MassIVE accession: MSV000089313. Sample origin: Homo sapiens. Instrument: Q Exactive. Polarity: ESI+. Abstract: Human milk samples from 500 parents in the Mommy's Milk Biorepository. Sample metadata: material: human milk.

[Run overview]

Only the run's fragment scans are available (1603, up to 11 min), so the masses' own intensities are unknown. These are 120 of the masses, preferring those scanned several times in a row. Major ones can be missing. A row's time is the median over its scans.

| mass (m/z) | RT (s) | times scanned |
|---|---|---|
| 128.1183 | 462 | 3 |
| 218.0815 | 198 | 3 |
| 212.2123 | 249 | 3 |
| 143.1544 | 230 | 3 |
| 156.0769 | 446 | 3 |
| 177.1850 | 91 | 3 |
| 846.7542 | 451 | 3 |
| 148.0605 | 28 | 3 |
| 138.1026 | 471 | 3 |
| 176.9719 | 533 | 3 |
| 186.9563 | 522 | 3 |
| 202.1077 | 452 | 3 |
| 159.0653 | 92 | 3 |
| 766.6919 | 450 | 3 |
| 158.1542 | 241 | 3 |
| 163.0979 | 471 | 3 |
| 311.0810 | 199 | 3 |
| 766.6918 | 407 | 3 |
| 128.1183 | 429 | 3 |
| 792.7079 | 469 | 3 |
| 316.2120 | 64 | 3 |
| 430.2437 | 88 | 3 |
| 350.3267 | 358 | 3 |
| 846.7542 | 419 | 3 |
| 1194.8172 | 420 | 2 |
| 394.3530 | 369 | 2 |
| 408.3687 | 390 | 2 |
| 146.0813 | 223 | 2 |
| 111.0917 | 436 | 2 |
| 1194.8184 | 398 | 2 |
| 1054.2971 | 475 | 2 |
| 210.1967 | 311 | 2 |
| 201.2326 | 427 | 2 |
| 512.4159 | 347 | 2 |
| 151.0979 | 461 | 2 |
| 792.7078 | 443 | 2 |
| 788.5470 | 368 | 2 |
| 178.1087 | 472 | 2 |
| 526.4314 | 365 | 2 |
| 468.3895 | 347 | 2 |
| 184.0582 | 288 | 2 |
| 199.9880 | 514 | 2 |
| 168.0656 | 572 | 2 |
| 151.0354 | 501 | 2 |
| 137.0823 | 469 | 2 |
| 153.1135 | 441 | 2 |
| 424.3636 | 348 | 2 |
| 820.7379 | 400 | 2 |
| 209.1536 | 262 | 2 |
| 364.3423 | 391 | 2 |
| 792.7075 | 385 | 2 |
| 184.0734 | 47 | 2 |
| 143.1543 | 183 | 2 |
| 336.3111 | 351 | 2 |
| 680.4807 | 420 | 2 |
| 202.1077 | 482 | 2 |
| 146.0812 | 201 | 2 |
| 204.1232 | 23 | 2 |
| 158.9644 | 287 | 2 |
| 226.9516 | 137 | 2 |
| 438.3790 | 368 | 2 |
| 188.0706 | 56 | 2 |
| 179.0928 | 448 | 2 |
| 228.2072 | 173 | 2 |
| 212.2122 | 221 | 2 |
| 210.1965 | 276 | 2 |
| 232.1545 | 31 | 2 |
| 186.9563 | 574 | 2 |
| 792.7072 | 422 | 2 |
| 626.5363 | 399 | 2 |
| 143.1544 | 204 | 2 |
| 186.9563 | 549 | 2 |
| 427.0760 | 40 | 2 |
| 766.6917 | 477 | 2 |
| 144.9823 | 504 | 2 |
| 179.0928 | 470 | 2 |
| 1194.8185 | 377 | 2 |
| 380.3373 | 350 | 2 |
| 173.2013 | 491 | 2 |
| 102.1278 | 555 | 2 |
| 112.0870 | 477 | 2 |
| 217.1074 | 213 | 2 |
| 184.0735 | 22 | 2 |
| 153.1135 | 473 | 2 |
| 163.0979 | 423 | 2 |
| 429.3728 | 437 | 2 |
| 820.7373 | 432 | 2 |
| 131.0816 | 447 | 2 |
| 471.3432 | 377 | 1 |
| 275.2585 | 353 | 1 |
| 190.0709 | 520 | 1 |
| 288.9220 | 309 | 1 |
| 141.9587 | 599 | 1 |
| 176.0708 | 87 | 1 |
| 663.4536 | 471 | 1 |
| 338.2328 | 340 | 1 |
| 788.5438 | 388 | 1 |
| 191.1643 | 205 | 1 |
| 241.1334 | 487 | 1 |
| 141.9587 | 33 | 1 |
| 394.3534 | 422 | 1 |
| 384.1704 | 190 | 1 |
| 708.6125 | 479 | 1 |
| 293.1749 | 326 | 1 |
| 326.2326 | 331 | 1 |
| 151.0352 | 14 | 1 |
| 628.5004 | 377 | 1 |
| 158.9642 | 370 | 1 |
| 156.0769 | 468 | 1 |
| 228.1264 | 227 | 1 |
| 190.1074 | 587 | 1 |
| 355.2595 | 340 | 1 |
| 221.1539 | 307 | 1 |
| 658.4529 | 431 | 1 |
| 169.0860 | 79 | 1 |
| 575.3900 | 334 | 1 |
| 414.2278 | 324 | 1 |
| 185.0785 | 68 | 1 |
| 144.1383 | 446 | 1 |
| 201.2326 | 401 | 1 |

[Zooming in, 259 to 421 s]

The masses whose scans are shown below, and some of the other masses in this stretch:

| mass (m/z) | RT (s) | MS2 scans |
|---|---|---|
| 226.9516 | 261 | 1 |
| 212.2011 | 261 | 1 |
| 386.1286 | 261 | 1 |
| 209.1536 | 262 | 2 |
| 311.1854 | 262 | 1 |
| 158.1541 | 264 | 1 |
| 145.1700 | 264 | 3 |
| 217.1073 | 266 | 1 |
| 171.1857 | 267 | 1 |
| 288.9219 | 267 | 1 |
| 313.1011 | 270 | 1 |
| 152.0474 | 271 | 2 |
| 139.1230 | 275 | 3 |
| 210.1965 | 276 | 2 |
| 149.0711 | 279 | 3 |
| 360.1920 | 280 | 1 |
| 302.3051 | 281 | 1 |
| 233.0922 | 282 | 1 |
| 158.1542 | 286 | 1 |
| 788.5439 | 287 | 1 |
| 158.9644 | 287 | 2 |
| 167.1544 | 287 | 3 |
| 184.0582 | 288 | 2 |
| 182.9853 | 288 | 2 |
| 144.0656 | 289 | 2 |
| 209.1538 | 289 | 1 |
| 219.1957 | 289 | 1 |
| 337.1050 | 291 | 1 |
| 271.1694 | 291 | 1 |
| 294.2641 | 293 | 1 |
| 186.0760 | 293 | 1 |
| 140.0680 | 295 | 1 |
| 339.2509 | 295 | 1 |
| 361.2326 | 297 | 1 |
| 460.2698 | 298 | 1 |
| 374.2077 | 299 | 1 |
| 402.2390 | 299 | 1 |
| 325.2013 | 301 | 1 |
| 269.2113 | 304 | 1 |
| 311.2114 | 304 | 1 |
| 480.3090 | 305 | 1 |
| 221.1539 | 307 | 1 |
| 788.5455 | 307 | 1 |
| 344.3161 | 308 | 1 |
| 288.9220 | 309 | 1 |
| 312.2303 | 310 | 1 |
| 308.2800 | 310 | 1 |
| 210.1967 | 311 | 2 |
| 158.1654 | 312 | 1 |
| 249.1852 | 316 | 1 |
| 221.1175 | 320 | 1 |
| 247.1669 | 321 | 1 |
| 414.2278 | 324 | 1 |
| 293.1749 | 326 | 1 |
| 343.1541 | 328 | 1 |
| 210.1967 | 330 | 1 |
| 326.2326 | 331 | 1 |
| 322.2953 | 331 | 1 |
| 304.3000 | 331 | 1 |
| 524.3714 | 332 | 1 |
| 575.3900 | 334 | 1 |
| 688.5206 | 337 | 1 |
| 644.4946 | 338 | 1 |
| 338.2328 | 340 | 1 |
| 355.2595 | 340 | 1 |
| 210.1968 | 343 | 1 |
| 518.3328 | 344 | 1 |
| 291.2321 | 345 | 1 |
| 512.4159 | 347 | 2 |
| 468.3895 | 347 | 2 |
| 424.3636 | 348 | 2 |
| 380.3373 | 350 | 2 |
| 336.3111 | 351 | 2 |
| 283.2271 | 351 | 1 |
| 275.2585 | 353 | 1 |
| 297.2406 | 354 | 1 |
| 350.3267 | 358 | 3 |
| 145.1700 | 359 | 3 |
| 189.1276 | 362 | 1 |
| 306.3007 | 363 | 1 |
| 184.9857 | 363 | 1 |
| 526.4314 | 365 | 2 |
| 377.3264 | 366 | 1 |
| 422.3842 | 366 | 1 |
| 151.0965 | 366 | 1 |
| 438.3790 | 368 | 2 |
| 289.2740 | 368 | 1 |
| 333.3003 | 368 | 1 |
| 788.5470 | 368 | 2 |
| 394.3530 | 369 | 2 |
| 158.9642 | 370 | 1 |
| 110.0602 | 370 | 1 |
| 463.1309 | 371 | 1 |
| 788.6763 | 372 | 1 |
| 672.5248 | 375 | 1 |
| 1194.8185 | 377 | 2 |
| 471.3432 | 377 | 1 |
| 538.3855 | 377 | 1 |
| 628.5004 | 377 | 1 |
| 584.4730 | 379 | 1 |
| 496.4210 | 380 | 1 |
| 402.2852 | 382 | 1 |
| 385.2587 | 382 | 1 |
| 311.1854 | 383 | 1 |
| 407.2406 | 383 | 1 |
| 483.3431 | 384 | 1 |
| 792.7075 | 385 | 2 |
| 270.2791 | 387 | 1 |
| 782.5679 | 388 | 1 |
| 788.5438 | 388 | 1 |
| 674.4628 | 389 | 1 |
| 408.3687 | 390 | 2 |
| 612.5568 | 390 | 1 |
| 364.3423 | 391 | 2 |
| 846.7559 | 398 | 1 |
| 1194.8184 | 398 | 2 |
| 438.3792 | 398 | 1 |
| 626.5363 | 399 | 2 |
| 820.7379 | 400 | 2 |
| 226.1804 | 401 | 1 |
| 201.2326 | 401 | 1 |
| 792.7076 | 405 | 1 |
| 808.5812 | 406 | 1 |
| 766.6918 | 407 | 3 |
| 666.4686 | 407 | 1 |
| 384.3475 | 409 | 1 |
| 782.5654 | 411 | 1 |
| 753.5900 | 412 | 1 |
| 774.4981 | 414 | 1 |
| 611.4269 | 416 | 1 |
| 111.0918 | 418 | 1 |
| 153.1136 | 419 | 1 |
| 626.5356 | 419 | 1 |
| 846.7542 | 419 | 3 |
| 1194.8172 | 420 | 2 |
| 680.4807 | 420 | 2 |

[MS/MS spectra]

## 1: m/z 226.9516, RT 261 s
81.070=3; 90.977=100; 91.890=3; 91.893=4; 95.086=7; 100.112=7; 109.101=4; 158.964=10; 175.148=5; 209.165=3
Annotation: Reads as salt cluster ion. (p = 0.97)

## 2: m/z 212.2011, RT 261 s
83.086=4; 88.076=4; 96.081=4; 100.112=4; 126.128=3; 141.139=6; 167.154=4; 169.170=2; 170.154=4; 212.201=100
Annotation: Tentative composition C13H26NO+. (p = 0.90).
Assigned peaks:
- m/z 212.201 C13H26NO+ precursor
- m/z 170.154 C10H20NO+ (C3H6 lost)
- m/z 126.128 C8H16N+ (C5H10O lost)
- m/z 100.112 C6H14N+
- m/z 96.081 C6H10N+
- m/z 88.076 C4H10NO+
- m/z 83.086 C6H11+

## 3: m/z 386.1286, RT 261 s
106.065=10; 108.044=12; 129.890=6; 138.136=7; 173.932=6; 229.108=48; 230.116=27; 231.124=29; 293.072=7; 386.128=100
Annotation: Tentative composition C18H20N5O3S+. (p = 0.80).
Assigned peaks:
- m/z 386.128 C18H20N5O3S+ precursor
- m/z 293.072 C12H13N4O3S+ (C6H7N lost)
- m/z 231.124 C12H15N4O+
- m/z 230.116 C12H14N4O+•
- m/z 229.108 C12H13N4O+
- m/z 108.044 C6H6NO+
- m/z 106.065 C7H8N+

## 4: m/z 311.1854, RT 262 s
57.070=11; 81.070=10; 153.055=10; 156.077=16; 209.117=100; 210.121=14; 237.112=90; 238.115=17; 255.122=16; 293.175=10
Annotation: Likely formula C17H26O5 ([M+H]+, ion C17H27O5+). (p = 0.79).
Assigned peaks:
- m/z 293.175 C17H25O4+ (H2O lost)
- m/z 255.122 C13H19O5+ (C4H8 lost)
- m/z 237.112 C13H17O4+ (C4H10O lost)
- m/z 209.117 C12H17O3+
- m/z 153.055 C8H9O3+
- m/z 81.070 C6H9+
- m/z 57.070 C4H9+

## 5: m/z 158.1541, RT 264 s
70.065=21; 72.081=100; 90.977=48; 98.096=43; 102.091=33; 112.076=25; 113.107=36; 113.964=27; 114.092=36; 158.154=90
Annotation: Likely formula C9H19NO ([M+H]+, ion C9H20NO+). (p = 0.89).
Assigned peaks:
- m/z 158.154 C9H20NO+ precursor
- m/z 114.092 C6H12NO+ (C3H8 lost)
- m/z 102.091 C5H12NO+ (C4H8 lost)
- m/z 98.096 C6H12N+ (C3H8O lost)
- m/z 72.081 C4H10N+ (C5H10O lost)
- m/z 70.065 C4H8N+ (C5H12O lost)

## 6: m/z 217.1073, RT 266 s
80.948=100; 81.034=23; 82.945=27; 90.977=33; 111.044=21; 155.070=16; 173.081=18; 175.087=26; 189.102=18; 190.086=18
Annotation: Tentative composition C10H17O5+. The call may need more than this one scan. Some main peaks are unassigned, so the spectrum may be mixed.

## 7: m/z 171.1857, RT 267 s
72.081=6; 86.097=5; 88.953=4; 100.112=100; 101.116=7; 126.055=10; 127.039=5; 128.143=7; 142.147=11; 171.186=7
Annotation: Likely formula C10H22N2 ([M+H]+, ion C10H23N2+). (p = 0.87).
Assigned peaks:
- m/z 171.186 C10H23N2+ precursor
- m/z 128.143 C8H18N+ (C2H5N lost)
- m/z 100.112 C6H14N+ (C4H9N lost)
- m/z 86.097 C5H12N+ (C5H11N lost)
- m/z 72.081 C4H10N+ (C6H13N lost)

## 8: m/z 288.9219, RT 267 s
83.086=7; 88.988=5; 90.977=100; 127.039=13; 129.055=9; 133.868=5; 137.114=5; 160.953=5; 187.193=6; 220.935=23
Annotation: Reads as inorganic or metal-containing ion. (p = 0.80)

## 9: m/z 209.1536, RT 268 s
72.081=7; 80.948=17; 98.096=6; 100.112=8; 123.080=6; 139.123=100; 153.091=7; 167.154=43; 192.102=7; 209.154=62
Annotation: Tentative composition C13H21O2+. A better scan would help confirm this. Some main peaks are unassigned, so the spectrum may be mixed.

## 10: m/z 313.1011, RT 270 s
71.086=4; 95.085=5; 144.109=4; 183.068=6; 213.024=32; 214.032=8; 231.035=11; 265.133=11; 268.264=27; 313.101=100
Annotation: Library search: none. No confident formula. By mass alone: 95.085 C7H11+, 71.086 C5H11+.

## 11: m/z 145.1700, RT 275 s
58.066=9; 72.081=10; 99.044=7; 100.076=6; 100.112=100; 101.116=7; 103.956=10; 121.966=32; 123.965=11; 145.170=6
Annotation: Likely formula C8H20N2 ([M+H]+, ion C8H21N2+). (p = 0.90). Likely class: Organonitrogen compounds.
Possible structures for C8H20N2 [M+H]+ (probability):
- N,N'-diethylbutane-1,4-diamine, CCNCCCCNCC, p=0.32
- none of these, p=0.68
Assigned peaks:
- m/z 145.170 C8H21N2+ precursor
- m/z 100.112 C6H14N+ (C2H7N lost)
- m/z 72.081 C4H10N+ (C4H11N lost)
- m/z 58.066 C3H8N+ (C5H13N lost)

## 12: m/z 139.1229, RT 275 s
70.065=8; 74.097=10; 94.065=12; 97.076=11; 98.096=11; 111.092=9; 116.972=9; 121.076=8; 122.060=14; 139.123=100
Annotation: Tentative composition C8H15N2+.

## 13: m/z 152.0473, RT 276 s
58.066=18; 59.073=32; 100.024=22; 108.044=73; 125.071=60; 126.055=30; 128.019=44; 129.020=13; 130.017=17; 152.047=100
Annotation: Tentative composition C6H11KNO+. This ion alone may not settle the call. Some main peaks are unassigned, so the spectrum may be mixed.

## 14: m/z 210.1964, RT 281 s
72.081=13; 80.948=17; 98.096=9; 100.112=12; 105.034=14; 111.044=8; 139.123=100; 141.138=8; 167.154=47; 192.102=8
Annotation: Tentative composition C12H24N3+. (p = 0.89).
Assigned peaks:
- m/z 167.154 C10H19N2+ (C2H5N lost)
- m/z 141.138 C8H17N2+ (C4H7N lost)
- m/z 139.123 C8H15N2+ (C4H9N lost)
- m/z 100.112 C6H14N+
- m/z 98.096 C6H12N+
- m/z 72.081 C4H10N+

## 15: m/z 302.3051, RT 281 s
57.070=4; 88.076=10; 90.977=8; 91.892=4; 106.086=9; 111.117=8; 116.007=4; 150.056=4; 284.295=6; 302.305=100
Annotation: Tentative composition C18H40NO2+. (p = 0.76).
Assigned peaks:
- m/z 302.305 C18H40NO2+ precursor
- m/z 284.295 C18H38NO+ (H2O lost)
- m/z 111.117 C8H15+
- m/z 106.086 C4H12NO2+
- m/z 88.076 C4H10NO+
- m/z 57.070 C4H9+

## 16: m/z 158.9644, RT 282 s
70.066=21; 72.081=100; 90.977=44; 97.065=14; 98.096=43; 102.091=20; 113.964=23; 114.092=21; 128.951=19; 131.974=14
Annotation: Reads as salt cluster ion. A better scan would help confirm this. (p = 0.78)

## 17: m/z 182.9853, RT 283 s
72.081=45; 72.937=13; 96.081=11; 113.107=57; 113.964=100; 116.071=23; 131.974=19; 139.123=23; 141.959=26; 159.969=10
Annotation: Reads as inorganic or metal-containing ion. (p = 0.80)

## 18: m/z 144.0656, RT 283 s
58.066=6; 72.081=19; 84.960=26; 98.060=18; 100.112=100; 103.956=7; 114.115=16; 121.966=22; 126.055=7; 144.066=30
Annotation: The ion is C6H10NO3+. This ion alone may not settle the call. Some main peaks are unassigned, so the spectrum may be mixed.

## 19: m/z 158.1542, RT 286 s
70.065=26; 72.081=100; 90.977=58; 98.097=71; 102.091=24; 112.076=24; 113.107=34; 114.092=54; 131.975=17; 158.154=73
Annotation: Likely formula C9H19NO ([M+H]+, ion C9H20NO+). (p = 0.86).
Possible structures for C9H19NO [M+H]+ (probability):
- N-(2-methylpropyl)pentanamide, CCCCC(=O)NCC(C)C, p=0.11
- 3-methyl-N-(2-methylpropyl)butanamide, CC(C)CNC(=O)CC(C)C, p=0.08
- N,N-dibutylformamide, CCCCN(C=O)CCCC, p=0.04
- none of these, p=0.77
Assigned peaks:
- m/z 158.154 C9H20NO+ precursor
- m/z 114.092 C6H12NO+ (C3H8 lost)
- m/z 102.091 C5H12NO+ (C4H8 lost)
- m/z 98.097 C6H12N+ (C3H8O lost)
- m/z 72.081 C4H10N+ (C5H10O lost)
- m/z 70.065 C4H8N+ (C5H12O lost)

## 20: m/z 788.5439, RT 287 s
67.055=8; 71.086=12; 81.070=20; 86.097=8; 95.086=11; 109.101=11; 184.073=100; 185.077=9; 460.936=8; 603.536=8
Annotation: Likely formula C42H78NO10P ([M+H]+, ion C42H79NO10P+). (p = 0.81).
Assigned peaks:
- m/z 603.536 C39H71O4+
- m/z 184.073 C5H15NO4P+
- m/z 109.101 C8H13+
- m/z 95.086 C7H11+
- m/z 86.097 C5H12N+
- m/z 81.070 C6H9+
- m/z 71.086 C5H11+
- m/z 67.055 C5H7+

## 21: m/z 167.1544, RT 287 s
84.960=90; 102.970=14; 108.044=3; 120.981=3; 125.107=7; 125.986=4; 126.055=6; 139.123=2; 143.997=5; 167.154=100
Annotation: Tentative composition C10H19N2+. The call may need more than this one scan. Some main peaks are unassigned, so the spectrum may be mixed.

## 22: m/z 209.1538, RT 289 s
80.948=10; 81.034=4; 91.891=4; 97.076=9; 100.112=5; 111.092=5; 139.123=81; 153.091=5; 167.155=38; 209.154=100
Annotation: Tentative composition C13H21O2+. A better scan would help confirm this. Some main peaks are unassigned, so the spectrum may be mixed.

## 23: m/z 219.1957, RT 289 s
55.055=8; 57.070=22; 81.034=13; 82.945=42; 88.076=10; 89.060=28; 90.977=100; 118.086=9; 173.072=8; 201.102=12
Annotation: The ion is C12H27O3+. A better scan would help confirm this. Some main peaks are unassigned, so the spectrum may be mixed.

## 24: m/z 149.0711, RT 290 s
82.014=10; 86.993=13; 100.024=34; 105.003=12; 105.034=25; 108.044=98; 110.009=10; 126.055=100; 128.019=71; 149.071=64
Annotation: The ion is C8H9N2O+.

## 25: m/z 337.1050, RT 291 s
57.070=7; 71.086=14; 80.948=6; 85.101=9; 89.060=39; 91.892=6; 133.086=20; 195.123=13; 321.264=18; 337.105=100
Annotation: Likely Diethylene glycol dibenzoate, O=C(OCCOCCOC(=O)c1ccccc1)c1ccccc1 (C18H18O5, [M+Na]+). This ion alone may not settle the call. (p = 0.79).
Assigned peaks:
- m/z 337.105 C18H18NaO5+ precursor
- m/z 85.101 C6H13+
- m/z 71.086 C5H11+
- m/z 57.070 C4H9+

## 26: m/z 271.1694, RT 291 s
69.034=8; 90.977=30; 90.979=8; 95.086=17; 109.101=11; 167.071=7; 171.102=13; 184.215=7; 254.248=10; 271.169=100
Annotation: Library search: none. No confident formula. By mass alone: 109.101 C8H13+, 95.086 C7H11+, 69.034 C4H5O+.

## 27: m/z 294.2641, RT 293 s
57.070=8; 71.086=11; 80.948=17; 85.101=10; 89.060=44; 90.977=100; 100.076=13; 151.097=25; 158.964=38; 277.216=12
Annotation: Likely formula C15H32O4 ([M+NH4]+, ion C15H36NO4+). Some main peaks are unassigned, so the spectrum may be mixed.

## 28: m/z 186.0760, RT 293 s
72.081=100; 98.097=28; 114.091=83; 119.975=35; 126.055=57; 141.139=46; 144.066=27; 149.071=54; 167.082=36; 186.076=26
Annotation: Tentative composition C8H12NO4+. (p = 0.84).
Assigned peaks:
- m/z 186.076 C8H12NO4+ precursor
- m/z 144.066 C6H10NO3+ (C2H2O lost)
- m/z 126.055 C6H8NO2+ (C2H4O2 lost)
- m/z 114.091 C6H12NO+ (C2O3 lost)
- m/z 98.097 C6H12N+ (C2O4 lost)
- m/z 72.081 C4H10N+

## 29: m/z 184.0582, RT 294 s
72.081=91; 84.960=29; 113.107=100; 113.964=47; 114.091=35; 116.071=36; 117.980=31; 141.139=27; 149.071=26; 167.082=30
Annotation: Tentative composition C6H11NNaO4+. Some main peaks are unassigned, so the spectrum may be mixed.

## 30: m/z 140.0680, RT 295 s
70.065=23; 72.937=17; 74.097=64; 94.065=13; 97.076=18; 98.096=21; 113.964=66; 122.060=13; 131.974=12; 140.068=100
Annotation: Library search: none. No confident formula. By mass alone: 70.065 C4H8N+. Possible markers: 70.065 (proline immonium).

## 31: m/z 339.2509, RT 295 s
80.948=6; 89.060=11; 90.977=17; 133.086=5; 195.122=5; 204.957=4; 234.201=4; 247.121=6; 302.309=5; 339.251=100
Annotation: The ion is C18H36NaO4+. This ion alone may not settle the call.

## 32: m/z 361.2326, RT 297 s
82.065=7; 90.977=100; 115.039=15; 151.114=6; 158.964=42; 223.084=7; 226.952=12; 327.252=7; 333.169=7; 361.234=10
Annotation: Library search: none. No confident formula. By mass alone: 115.039 C5H7O3+, 82.065 C5H8N+.

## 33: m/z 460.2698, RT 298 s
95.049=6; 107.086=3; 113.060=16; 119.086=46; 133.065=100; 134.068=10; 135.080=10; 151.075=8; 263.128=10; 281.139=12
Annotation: Tentative composition C26H38NO6+. (p = 0.84).
Assigned peaks:
- m/z 281.139 C15H21O5+
- m/z 263.128 C15H19O4+
- m/z 151.075 C9H11O2+
- m/z 135.080 C9H11O+
- m/z 133.065 C9H9O+
- m/z 119.086 C9H11+
- m/z 113.060 C6H9O2+
- m/z 95.049 C6H7O+

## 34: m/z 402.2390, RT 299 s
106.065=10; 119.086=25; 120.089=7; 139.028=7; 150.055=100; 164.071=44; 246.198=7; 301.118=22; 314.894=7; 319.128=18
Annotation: Tentative composition C22H32N3O4+. (p = 0.66).
Assigned peaks:
- m/z 301.118 C16H17N2O4+
- m/z 164.071 C9H10NO2+
- m/z 150.055 C8H8NO2+
- m/z 119.086 C9H11+
- m/z 106.065 C7H8N+

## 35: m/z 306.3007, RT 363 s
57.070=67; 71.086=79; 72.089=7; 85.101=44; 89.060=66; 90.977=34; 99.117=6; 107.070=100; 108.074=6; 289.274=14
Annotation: Likely formula C17H36O3 ([M+NH4]+, ion C17H40NO3+). (p = 0.97).
Possible structures for C17H36O3 [M+NH4]+ (probability):
- 2-(2-tridecoxyethoxy)ethanol, CCCCCCCCCCCCCOCCOCCO, p=0.16
- none of these, p=0.84
Assigned peaks:
- m/z 289.274 C17H37O3+ (NH3 lost)
- m/z 107.070 C4H11O3+
- m/z 99.117 C7H15+
- m/z 85.101 C6H13+
- m/z 71.086 C5H11+
- m/z 57.070 C4H9+

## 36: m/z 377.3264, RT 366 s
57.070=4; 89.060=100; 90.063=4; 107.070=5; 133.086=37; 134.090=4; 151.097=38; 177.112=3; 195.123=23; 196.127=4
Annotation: Likely formula C21H44O5 ([M+H]+, ion C21H45O5+). (p = 0.97). Likely class: Organooxygen compounds.
Possible structures for C21H44O5 [M+H]+ (probability):
- 2-[2-[2-(2-tridecoxyethoxy)ethoxy]ethoxy]ethanol, CCCCCCCCCCCCCOCCOCCOCCOCCO, p=0.46
- 2-[2-[2-[2-(11-methyldodecoxy)ethoxy]ethoxy]ethoxy]ethanol, CC(C)CCCCCCCCCCOCCOCCOCCOCCO, p=0.03
- none of these, p=0.51
Assigned peaks:
- m/z 195.123 C8H19O5+
- m/z 151.097 C6H15O4+
- m/z 107.070 C4H11O3+

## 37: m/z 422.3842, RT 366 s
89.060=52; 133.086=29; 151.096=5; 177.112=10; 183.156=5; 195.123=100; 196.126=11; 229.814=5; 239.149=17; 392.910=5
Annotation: Likely formula C23H48O5 ([M+NH4]+, ion C23H52NO5+). (p = 0.91).
Possible structures for C23H48O5 [M+NH4]+ (probability):
- 2-[2-[2-(2-pentadecoxyethoxy)ethoxy]ethoxy]ethanol, CCCCCCCCCCCCCCCOCCOCCOCCOCCO, p=0.48
- none of these, p=0.52
Assigned peaks:
- m/z 195.123 C8H19O5+
- m/z 151.096 C6H15O4+

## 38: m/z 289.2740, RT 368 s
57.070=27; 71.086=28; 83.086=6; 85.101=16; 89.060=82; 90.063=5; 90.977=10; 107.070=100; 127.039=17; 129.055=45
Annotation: Elutes with scan 35, and together they fit one molecule, C17H36O3, as [M+NH4]+ there and [M+H]+ here. So this ion is probably C17H37O3+.
Possible structures for C17H36O3 [M+H]+ (probability):
- 2-(2-tridecoxyethoxy)ethanol, CCCCCCCCCCCCCOCCOCCO, p=0.41
- 2-[2-(11-methyldodecoxy)ethoxy]ethanol, CC(C)CCCCCCCCCCOCCOCCO, p=0.04
- none of these, p=0.55
Assigned peaks:
- m/z 107.070 C4H11O3+
- m/z 85.101 C6H13+
- m/z 83.086 C6H11+
- m/z 71.086 C5H11+
- m/z 57.070 C4H9+

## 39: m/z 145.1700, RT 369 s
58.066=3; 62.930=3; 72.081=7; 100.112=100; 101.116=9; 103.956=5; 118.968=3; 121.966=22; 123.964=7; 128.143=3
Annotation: Likely formula C8H20N2 ([M+H]+, ion C8H21N2+). (p = 0.91).
Possible structures for C8H20N2 [M+H]+ (probability):
- N,N'-diethylbutane-1,4-diamine, CCNCCCCNCC, p=0.32
- none of these, p=0.68
Assigned peaks:
- m/z 100.112 C6H14N+ (C2H7N lost)
- m/z 72.081 C4H10N+ (C4H11N lost)

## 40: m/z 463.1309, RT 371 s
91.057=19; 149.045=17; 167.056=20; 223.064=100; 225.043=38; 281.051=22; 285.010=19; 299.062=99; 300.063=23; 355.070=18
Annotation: [M+H-2H2O]+ of C23H25F3N2O5S; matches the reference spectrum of CC1CN(c2ccc(OC(F)(F)F)cc2)CC(C)N1S(=O)(=O)c1cccc2c1CC(C(=O)O)C2. Regioisomers cannot be ruled out by MS2.
Assigned peaks:
- m/z 355.070 C19H10F3N2O2+
- m/z 299.062 C16H9F2N2O2+
- m/z 91.057 C4H11S+

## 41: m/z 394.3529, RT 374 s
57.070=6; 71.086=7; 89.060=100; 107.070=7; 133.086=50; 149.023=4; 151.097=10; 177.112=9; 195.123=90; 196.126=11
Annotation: Elutes with scan 36, and together they fit one molecule, C21H44O5, as [M+H]+ there and [M+NH4]+ here. So this ion is probably C21H48NO5+.
Possible structures for C21H44O5 [M+NH4]+ (probability):
- 2-[2-[2-(2-tridecoxyethoxy)ethoxy]ethoxy]ethanol, CCCCCCCCCCCCCOCCOCCOCCOCCO, p=0.13
- 2-[2-[2-(2-tridecan-7-yloxyethoxy)ethoxy]ethoxy]ethanol, CCCCCCC(CCCCCC)OCCOCCOCCOCCO, p=0.06
- CCCCCCCCCCCC(C)OCCOCCOCCOCCO (in silico), p=0.04
- none of these, p=0.77
Assigned peaks:
- m/z 195.123 C8H19O5+
- m/z 151.097 C6H15O4+
- m/z 107.070 C4H11O3+
- m/z 71.086 C5H11+
- m/z 57.070 C4H9+

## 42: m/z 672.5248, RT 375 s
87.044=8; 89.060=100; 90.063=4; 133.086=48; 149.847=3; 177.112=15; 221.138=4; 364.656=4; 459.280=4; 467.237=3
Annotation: Likely formula C34H70O11 ([M+NH4]+, ion C34H74NO11+). (p = 0.91).
Possible structures for C34H70O11 [M+NH4]+ (probability):
- CCCCCCCCCCCCCCOCCOCCOCCOCCOCCOCCOCCOCCOCCOCCO, p=0.28
- CCCCCCCCCCCCC(C)OCCOCCOCCOCCOCCOCCOCCOCCOCCOCCO (in silico), p=0.05
- none of these, p=0.67
Assigned peaks:
- m/z 177.112 C8H17O4+
- m/z 133.086 C6H13O3+
- m/z 89.060 C4H9O2+
- m/z 87.044 C4H7O2+

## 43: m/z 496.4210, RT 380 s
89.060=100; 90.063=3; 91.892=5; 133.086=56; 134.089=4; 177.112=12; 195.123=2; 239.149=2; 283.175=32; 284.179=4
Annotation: Likely formula C26H54O7 ([M+NH4]+, ion C26H58NO7+). (p = 0.91).
Assigned peaks:
- m/z 283.175 C12H27O7+

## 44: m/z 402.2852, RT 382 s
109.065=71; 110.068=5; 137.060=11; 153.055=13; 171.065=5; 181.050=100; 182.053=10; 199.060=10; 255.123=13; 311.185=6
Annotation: Likely formula C21H36O6 ([M+NH4]+, ion C21H40NO6+). (p = 0.98).
Possible structures for C21H36O6 [M+NH4]+ (probability):
- tributyl cyclohexane-1,2,4-tricarboxylate, CCCCOC(=O)C1CCC(C(=O)OCCCC)C(C(=O)OCCCC)C1, p=0.22
- tributyl cyclohexane-1,2,3-tricarboxylate, CCCCOC(=O)C1CCCC(C(=O)OCCCC)C1C(=O)OCCCC, p=0.13
- tributyl cyclohexane-1,3,5-tricarboxylate, CCCCOC(=O)C1CC(C(=O)OCCCC)CC(C(=O)OCCCC)C1, p=0.11
- tris(2-methylpropyl) cyclohexane-1,2,3-tricarboxylate, CC(C)COC(=O)C1CCCC(C(=O)OCC(C)C)C1C(=O)OCC(C)C, p=0.09
- tris(2-methylpropyl) cyclohexane-1,3,5-tricarboxylate, CC(C)COC(=O)C1CC(C(=O)OCC(C)C)CC(C(=O)OCC(C)C)C1, p=0.07
- none of these, p=0.38
Assigned peaks:
- m/z 199.060 C9H11O5+
- m/z 181.050 C9H9O4+
- m/z 171.065 C8H11O4+
- m/z 153.055 C8H9O3+
- m/z 137.060 C8H9O2+
- m/z 109.065 C7H9O+

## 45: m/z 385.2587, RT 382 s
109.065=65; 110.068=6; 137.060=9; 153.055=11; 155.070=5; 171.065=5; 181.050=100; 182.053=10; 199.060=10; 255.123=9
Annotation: Appears at about the same time as scan 44, and the two masses fit one molecule, C21H36O6, as [M+NH4]+ there and [M+H]+ here. The ion is then C21H37O6+.
Possible structures for C21H36O6 [M+H]+ (probability):
- tributyl cyclohexane-1,2,3-tricarboxylate, CCCCOC(=O)C1CCCC(C(=O)OCCCC)C1C(=O)OCCCC, p=0.22
- tributyl cyclohexane-1,2,4-tricarboxylate, CCCCOC(=O)C1CCC(C(=O)OCCCC)C(C(=O)OCCCC)C1, p=0.15
- tris(2-methylpropyl) cyclohexane-1,2,3-tricarboxylate, CC(C)COC(=O)C1CCCC(C(=O)OCC(C)C)C1C(=O)OCC(C)C, p=0.09
- tributyl cyclohexane-1,3,5-tricarboxylate, CCCCOC(=O)C1CC(C(=O)OCCCC)CC(C(=O)OCCCC)C1, p=0.06
- tris(2-methylpropyl) cyclohexane-1,2,4-tricarboxylate, CC(C)COC(=O)C1CCC(C(=O)OCC(C)C)C(C(=O)OCC(C)C)C1, p=0.06
- none of these, p=0.42
Assigned peaks:
- m/z 255.123 C13H19O5+
- m/z 199.060 C9H11O5+
- m/z 181.050 C9H9O4+
- m/z 171.065 C8H11O4+
- m/z 155.070 C8H11O3+
- m/z 153.055 C8H9O3+
- m/z 137.060 C8H9O2+
- m/z 109.065 C7H9O+

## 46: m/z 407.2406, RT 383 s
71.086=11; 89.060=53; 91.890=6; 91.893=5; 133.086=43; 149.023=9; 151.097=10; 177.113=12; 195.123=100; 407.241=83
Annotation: Elutes with scan 44, and the two masses fit one molecule, C21H36O6, as [M+NH4]+ there and [M+Na]+ here. The ion is then C21H36NaO6+.
Assigned peaks:
- m/z 407.241 C21H36NaO6+ precursor
- m/z 195.123 C8H19O5+
- m/z 151.097 C6H15O4+
- m/z 149.023 C8H5O3+
- m/z 71.086 C5H11+

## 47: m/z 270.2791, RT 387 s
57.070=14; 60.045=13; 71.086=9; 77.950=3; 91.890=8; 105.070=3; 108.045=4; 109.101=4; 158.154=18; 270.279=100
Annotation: Likely formula C17H35NO ([M+H]+, ion C17H36NO+). (p = 0.93).
Possible structures for C17H35NO [M+H]+ (probability):
- Capsi-amide, CC(=O)NCCCCCCCCCCCCC(C)C, p=0.16
- N-pentadecylacetamide, CCCCCCCCCCCCCCCNC(C)=O, p=0.05
- N-heptyl-N-octylacetamide, CCCCCCCCN(CCCCCCC)C(C)=O, p=0.04
- none of these, p=0.75
Assigned peaks:
- m/z 270.279 C17H36NO+ precursor
- m/z 158.154 C9H20NO+
- m/z 109.101 C8H13+
- m/z 71.086 C5H11+
- m/z 60.045 C2H6NO+
- m/z 57.070 C4H9+

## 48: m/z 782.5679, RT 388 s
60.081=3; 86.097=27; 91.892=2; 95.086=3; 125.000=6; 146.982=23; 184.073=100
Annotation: The ion is C42H82NNaO8P+. (p = 0.95).
Assigned peaks:
- m/z 146.982 C2H5NaO4P+
- m/z 86.097 C5H12N+

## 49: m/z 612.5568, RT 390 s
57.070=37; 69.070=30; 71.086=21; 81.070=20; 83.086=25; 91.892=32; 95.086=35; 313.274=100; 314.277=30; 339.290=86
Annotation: Likely formula C37H70O5 ([M+NH4]+, ion C37H74NO5+). (p = 0.98).
Assigned peaks:
- m/z 339.290 C21H39O3+
- m/z 313.274 C19H37O3+
- m/z 95.086 C7H11+
- m/z 83.086 C6H11+
- m/z 81.070 C6H9+
- m/z 71.086 C5H11+
- m/z 69.070 C5H9+
- m/z 57.070 C4H9+

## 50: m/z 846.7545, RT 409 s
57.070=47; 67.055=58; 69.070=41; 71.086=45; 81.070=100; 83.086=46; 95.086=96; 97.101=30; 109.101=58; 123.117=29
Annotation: Likely formula C53H96O6 ([M+NH4]+, ion C53H100NO6+). (p = 0.98).
Assigned peaks:
- m/z 123.117 C9H15+
- m/z 109.101 C8H13+
- m/z 97.101 C7H13+
- m/z 95.086 C7H11+
- m/z 83.086 C6H11+
- m/z 81.070 C6H9+
- m/z 71.086 C5H11+
- m/z 69.070 C5H9+
- m/z 67.055 C5H7+
- m/z 57.070 C4H9+

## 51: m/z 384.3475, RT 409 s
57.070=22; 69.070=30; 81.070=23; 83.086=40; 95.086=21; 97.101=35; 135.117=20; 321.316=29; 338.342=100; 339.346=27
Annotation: Likely formula C23H45NO3 ([M+H]+, ion C23H46NO3+). (p = 0.98).
Assigned peaks:
- m/z 338.342 C22H44NO+ (CH2O2 lost)
- m/z 321.316 C22H41O+ (CH5NO2 lost)
- m/z 135.117 C10H15+
- m/z 97.101 C7H13+
- m/z 95.086 C7H11+
- m/z 83.086 C6H11+
- m/z 81.070 C6H9+
- m/z 69.070 C5H9+
- m/z 57.070 C4H9+

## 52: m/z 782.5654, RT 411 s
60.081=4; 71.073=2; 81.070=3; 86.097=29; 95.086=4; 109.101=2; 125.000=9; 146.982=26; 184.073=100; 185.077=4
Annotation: The ion is C42H82NNaO8P+. (p = 0.95).
Assigned peaks:
- m/z 146.982 C2H5NaO4P+
- m/z 86.097 C5H12N+
- m/z 60.081 C3H10N+

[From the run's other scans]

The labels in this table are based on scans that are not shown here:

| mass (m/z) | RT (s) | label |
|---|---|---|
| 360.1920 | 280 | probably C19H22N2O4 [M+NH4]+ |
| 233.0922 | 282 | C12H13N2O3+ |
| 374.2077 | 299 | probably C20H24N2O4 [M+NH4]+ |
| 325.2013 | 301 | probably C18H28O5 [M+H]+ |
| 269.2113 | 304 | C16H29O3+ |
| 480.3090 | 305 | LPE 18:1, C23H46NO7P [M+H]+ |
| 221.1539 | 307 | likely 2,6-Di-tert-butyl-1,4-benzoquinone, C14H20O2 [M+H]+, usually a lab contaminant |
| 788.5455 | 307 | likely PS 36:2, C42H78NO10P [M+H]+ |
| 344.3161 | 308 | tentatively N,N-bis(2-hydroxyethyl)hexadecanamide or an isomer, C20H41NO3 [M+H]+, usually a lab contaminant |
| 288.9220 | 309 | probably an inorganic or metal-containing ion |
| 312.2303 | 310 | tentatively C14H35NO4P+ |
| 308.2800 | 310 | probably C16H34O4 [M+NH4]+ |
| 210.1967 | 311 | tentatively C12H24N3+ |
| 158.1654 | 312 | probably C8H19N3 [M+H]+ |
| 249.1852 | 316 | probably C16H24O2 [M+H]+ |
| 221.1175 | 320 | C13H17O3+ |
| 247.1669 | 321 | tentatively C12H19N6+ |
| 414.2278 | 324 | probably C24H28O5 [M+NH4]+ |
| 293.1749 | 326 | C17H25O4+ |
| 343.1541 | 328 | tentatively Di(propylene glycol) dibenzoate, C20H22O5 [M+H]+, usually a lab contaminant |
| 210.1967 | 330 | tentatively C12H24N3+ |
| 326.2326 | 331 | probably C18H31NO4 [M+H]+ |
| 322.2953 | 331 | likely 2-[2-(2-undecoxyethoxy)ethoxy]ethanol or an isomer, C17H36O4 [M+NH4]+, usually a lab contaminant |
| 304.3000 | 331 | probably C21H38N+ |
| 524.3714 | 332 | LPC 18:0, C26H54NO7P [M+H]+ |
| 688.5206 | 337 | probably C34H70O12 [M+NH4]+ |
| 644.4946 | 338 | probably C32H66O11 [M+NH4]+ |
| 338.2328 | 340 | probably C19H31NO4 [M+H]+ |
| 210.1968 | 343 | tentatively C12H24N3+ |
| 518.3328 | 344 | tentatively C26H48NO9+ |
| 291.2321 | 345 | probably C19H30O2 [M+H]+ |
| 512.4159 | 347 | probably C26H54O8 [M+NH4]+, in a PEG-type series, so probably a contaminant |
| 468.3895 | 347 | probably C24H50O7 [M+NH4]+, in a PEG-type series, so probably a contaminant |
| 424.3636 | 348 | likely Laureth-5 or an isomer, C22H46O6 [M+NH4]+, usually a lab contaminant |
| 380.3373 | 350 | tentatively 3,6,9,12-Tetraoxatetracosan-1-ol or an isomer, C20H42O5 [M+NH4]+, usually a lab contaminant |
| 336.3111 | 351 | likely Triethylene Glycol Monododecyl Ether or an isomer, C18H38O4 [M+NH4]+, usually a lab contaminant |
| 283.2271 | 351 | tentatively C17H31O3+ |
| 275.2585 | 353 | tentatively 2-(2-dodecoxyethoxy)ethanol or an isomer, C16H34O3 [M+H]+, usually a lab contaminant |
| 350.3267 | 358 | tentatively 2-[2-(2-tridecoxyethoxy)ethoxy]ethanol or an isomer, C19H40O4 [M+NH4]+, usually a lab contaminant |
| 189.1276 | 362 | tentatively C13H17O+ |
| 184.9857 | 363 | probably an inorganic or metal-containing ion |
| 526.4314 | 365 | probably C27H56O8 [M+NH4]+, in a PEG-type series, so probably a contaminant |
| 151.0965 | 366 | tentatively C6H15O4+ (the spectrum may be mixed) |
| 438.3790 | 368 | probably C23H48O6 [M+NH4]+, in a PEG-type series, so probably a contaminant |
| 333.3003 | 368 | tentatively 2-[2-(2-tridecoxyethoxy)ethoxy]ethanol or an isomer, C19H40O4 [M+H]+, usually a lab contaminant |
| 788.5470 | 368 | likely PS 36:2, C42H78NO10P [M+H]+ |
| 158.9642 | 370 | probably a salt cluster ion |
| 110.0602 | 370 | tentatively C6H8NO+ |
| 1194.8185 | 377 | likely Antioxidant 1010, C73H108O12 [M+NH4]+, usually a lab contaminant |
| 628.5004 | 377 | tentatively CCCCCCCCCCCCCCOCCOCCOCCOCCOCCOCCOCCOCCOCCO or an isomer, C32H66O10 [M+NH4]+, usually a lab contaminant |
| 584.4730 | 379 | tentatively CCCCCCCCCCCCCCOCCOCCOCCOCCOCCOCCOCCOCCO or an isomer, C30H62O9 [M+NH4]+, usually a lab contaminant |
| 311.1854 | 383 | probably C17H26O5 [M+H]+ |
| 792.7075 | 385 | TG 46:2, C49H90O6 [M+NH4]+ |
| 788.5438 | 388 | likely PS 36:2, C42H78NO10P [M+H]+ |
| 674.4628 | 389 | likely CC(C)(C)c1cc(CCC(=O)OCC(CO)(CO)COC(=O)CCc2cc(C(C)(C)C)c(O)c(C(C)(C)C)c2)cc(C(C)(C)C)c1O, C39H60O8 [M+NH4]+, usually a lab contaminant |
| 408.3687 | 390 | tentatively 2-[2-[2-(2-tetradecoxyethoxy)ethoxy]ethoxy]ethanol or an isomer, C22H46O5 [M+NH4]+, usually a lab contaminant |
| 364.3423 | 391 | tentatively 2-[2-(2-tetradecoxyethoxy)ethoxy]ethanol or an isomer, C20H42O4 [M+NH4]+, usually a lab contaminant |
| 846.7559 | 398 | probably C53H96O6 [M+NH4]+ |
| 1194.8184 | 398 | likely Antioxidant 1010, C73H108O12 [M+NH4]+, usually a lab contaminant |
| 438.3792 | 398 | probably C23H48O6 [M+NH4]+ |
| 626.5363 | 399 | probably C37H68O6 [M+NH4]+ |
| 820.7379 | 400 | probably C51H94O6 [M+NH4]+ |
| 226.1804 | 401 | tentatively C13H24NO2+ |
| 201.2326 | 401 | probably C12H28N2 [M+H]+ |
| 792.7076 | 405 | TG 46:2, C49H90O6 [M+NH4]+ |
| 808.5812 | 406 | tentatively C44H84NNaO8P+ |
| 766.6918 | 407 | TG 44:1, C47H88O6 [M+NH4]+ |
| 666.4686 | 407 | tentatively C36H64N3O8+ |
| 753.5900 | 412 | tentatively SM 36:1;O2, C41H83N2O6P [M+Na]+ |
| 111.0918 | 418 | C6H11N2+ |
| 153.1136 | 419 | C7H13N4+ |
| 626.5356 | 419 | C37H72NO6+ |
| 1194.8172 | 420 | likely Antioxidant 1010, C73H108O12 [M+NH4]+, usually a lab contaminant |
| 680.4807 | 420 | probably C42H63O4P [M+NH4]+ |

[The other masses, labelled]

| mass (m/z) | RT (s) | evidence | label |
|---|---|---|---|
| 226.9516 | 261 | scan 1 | probably a salt cluster ion |
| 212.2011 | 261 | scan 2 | tentatively C13H26NO+ |
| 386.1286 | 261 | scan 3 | tentatively C18H20N5O3S+ |
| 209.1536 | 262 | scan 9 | tentatively C13H21O2+ (the spectrum may be mixed) |
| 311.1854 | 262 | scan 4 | probably C17H26O5 [M+H]+ |
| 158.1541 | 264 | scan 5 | probably C9H19NO [M+H]+ |
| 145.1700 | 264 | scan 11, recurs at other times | probably C8H20N2 [M+H]+ (perhaps background, or a peak's tail) |
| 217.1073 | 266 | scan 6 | tentatively C10H17O5+ (the spectrum may be mixed) |
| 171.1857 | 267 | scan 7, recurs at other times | probably C10H22N2 [M+H]+ (perhaps background, or a peak's tail) |
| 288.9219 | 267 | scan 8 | probably an inorganic or metal-containing ion |
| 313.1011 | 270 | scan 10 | unknown |
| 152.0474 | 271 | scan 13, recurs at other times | tentatively C6H11KNO+ (the spectrum may be mixed) (perhaps background, or a peak's tail) |
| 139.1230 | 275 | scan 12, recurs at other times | tentatively C8H15N2+ (perhaps background, or a peak's tail) |
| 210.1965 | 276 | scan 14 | tentatively C12H24N3+ |
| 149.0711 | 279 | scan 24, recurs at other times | probably C8H9N2O+ (perhaps background, or a peak's tail) |
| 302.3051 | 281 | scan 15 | tentatively C18H40NO2+ |
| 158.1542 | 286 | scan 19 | probably C9H19NO [M+H]+ |
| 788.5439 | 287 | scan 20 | probably C42H78NO10P [M+H]+ |
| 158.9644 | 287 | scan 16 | probably a salt cluster ion |
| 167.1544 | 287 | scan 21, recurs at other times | tentatively C10H19N2+ (the spectrum may be mixed) (perhaps background, or a peak's tail) |
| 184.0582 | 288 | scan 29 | tentatively C6H11NNaO4+ (the spectrum may be mixed) |
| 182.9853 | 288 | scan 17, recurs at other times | probably an inorganic or metal-containing ion (perhaps background, or a peak's tail) |
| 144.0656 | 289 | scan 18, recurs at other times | probably C6H10NO3+ (the spectrum may be mixed) (perhaps background, or a peak's tail) |
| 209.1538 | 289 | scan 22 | tentatively C13H21O2+ (the spectrum may be mixed) |
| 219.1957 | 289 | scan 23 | probably C12H27O3+ (the spectrum may be mixed) |
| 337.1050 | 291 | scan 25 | likely Diethylene glycol dibenzoate, C18H18O5 [M+Na]+, usually a lab contaminant |
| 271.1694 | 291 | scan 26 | unknown |
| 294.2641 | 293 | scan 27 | probably C15H32O4 [M+NH4]+ (the spectrum may be mixed) |
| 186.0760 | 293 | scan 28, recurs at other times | tentatively C8H12NO4+ (perhaps background, or a peak's tail) |
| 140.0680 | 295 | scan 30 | unknown |
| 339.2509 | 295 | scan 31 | probably C18H36NaO4+ |
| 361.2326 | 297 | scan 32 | unknown |
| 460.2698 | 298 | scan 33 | tentatively C26H38NO6+ |
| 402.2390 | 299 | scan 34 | tentatively C22H32N3O4+ |
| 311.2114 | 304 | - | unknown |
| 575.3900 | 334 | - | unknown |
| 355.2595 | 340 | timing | probably [M+NH4]+ of the molecule that gives 338.2328 (C19H31NO4) |
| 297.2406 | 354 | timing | probably [M+Na]+ of the molecule that gives 275.2585 (tentatively 2-(2-dodecoxyethoxy)ethanol or an isomer), usually a lab contaminant |
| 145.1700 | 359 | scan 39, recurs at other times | probably C8H20N2 [M+H]+ (perhaps background, or a peak's tail) |
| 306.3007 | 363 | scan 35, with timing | probably [M+NH4]+ of the molecule that gives 289.2740 (C17H36O3) |
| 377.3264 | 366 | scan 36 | probably C21H44O5 [M+H]+ |
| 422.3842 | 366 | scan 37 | probably C23H48O5 [M+NH4]+ |
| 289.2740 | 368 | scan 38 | probably C17H36O3 [M+H]+ |
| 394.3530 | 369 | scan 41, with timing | probably [M+NH4]+ of the molecule that gives 377.3264 (C21H44O5) |
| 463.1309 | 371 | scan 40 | putatively CC1CN(c2ccc(OC(F)(F)F)cc2)CC(C)N1S(=O)(=O)c1cccc2c1CC(C(=O)O)C2, C23H25F3N2O5S [M+H-2H2O]+ |
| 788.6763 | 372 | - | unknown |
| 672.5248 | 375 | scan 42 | probably C34H70O11 [M+NH4]+, in a PEG-type series, so probably a contaminant |
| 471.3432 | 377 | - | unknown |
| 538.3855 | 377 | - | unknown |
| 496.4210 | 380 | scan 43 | probably C26H54O7 [M+NH4]+, in a PEG-type series, so probably a contaminant |
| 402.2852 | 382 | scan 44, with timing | probably [M+NH4]+ of the molecule that gives 385.2587 (C21H36O6) |
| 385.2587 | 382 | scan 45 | probably C21H36O6 [M+H]+ |
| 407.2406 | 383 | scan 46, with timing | probably [M+Na]+ of the molecule that gives 385.2587 (C21H36O6) |
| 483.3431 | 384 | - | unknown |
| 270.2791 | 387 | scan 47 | probably C17H35NO [M+H]+ |
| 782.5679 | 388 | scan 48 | C42H82NNaO8P+ |
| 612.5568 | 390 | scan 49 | probably C37H70O5 [M+NH4]+ |
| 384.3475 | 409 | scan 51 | probably C23H45NO3 [M+H]+ |
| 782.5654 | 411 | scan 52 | C42H82NNaO8P+ |
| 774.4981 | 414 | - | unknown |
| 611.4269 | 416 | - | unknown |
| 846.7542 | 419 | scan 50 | probably C53H96O6 [M+NH4]+ |

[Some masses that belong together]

- At 340 s, 2 masses probably come from one molecule, C19H31NO4: 338.2328 [M+H]+ and 355.2595 [M+NH4]+.
- At 353 s, 2 masses probably come from one molecule, tentatively 2-(2-dodecoxyethoxy)ethanol or an isomer (C16H34O3), usually a lab contaminant: 275.2585 [M+H]+ and 297.2406 [M+Na]+.
- At 366 s, 2 masses probably come from one molecule, C21H44O5: 377.3264 [M+H]+ and 394.3530 [M+NH4]+.
- At 368 s, 2 masses probably come from one molecule, C17H36O3: 289.2740 [M+H]+ and 306.3007 [M+NH4]+.
- At 382 s, 3 masses probably come from one molecule, C21H36O6: 385.2587 [M+H]+, 407.2406 [M+Na]+ and 402.2852 [M+NH4]+.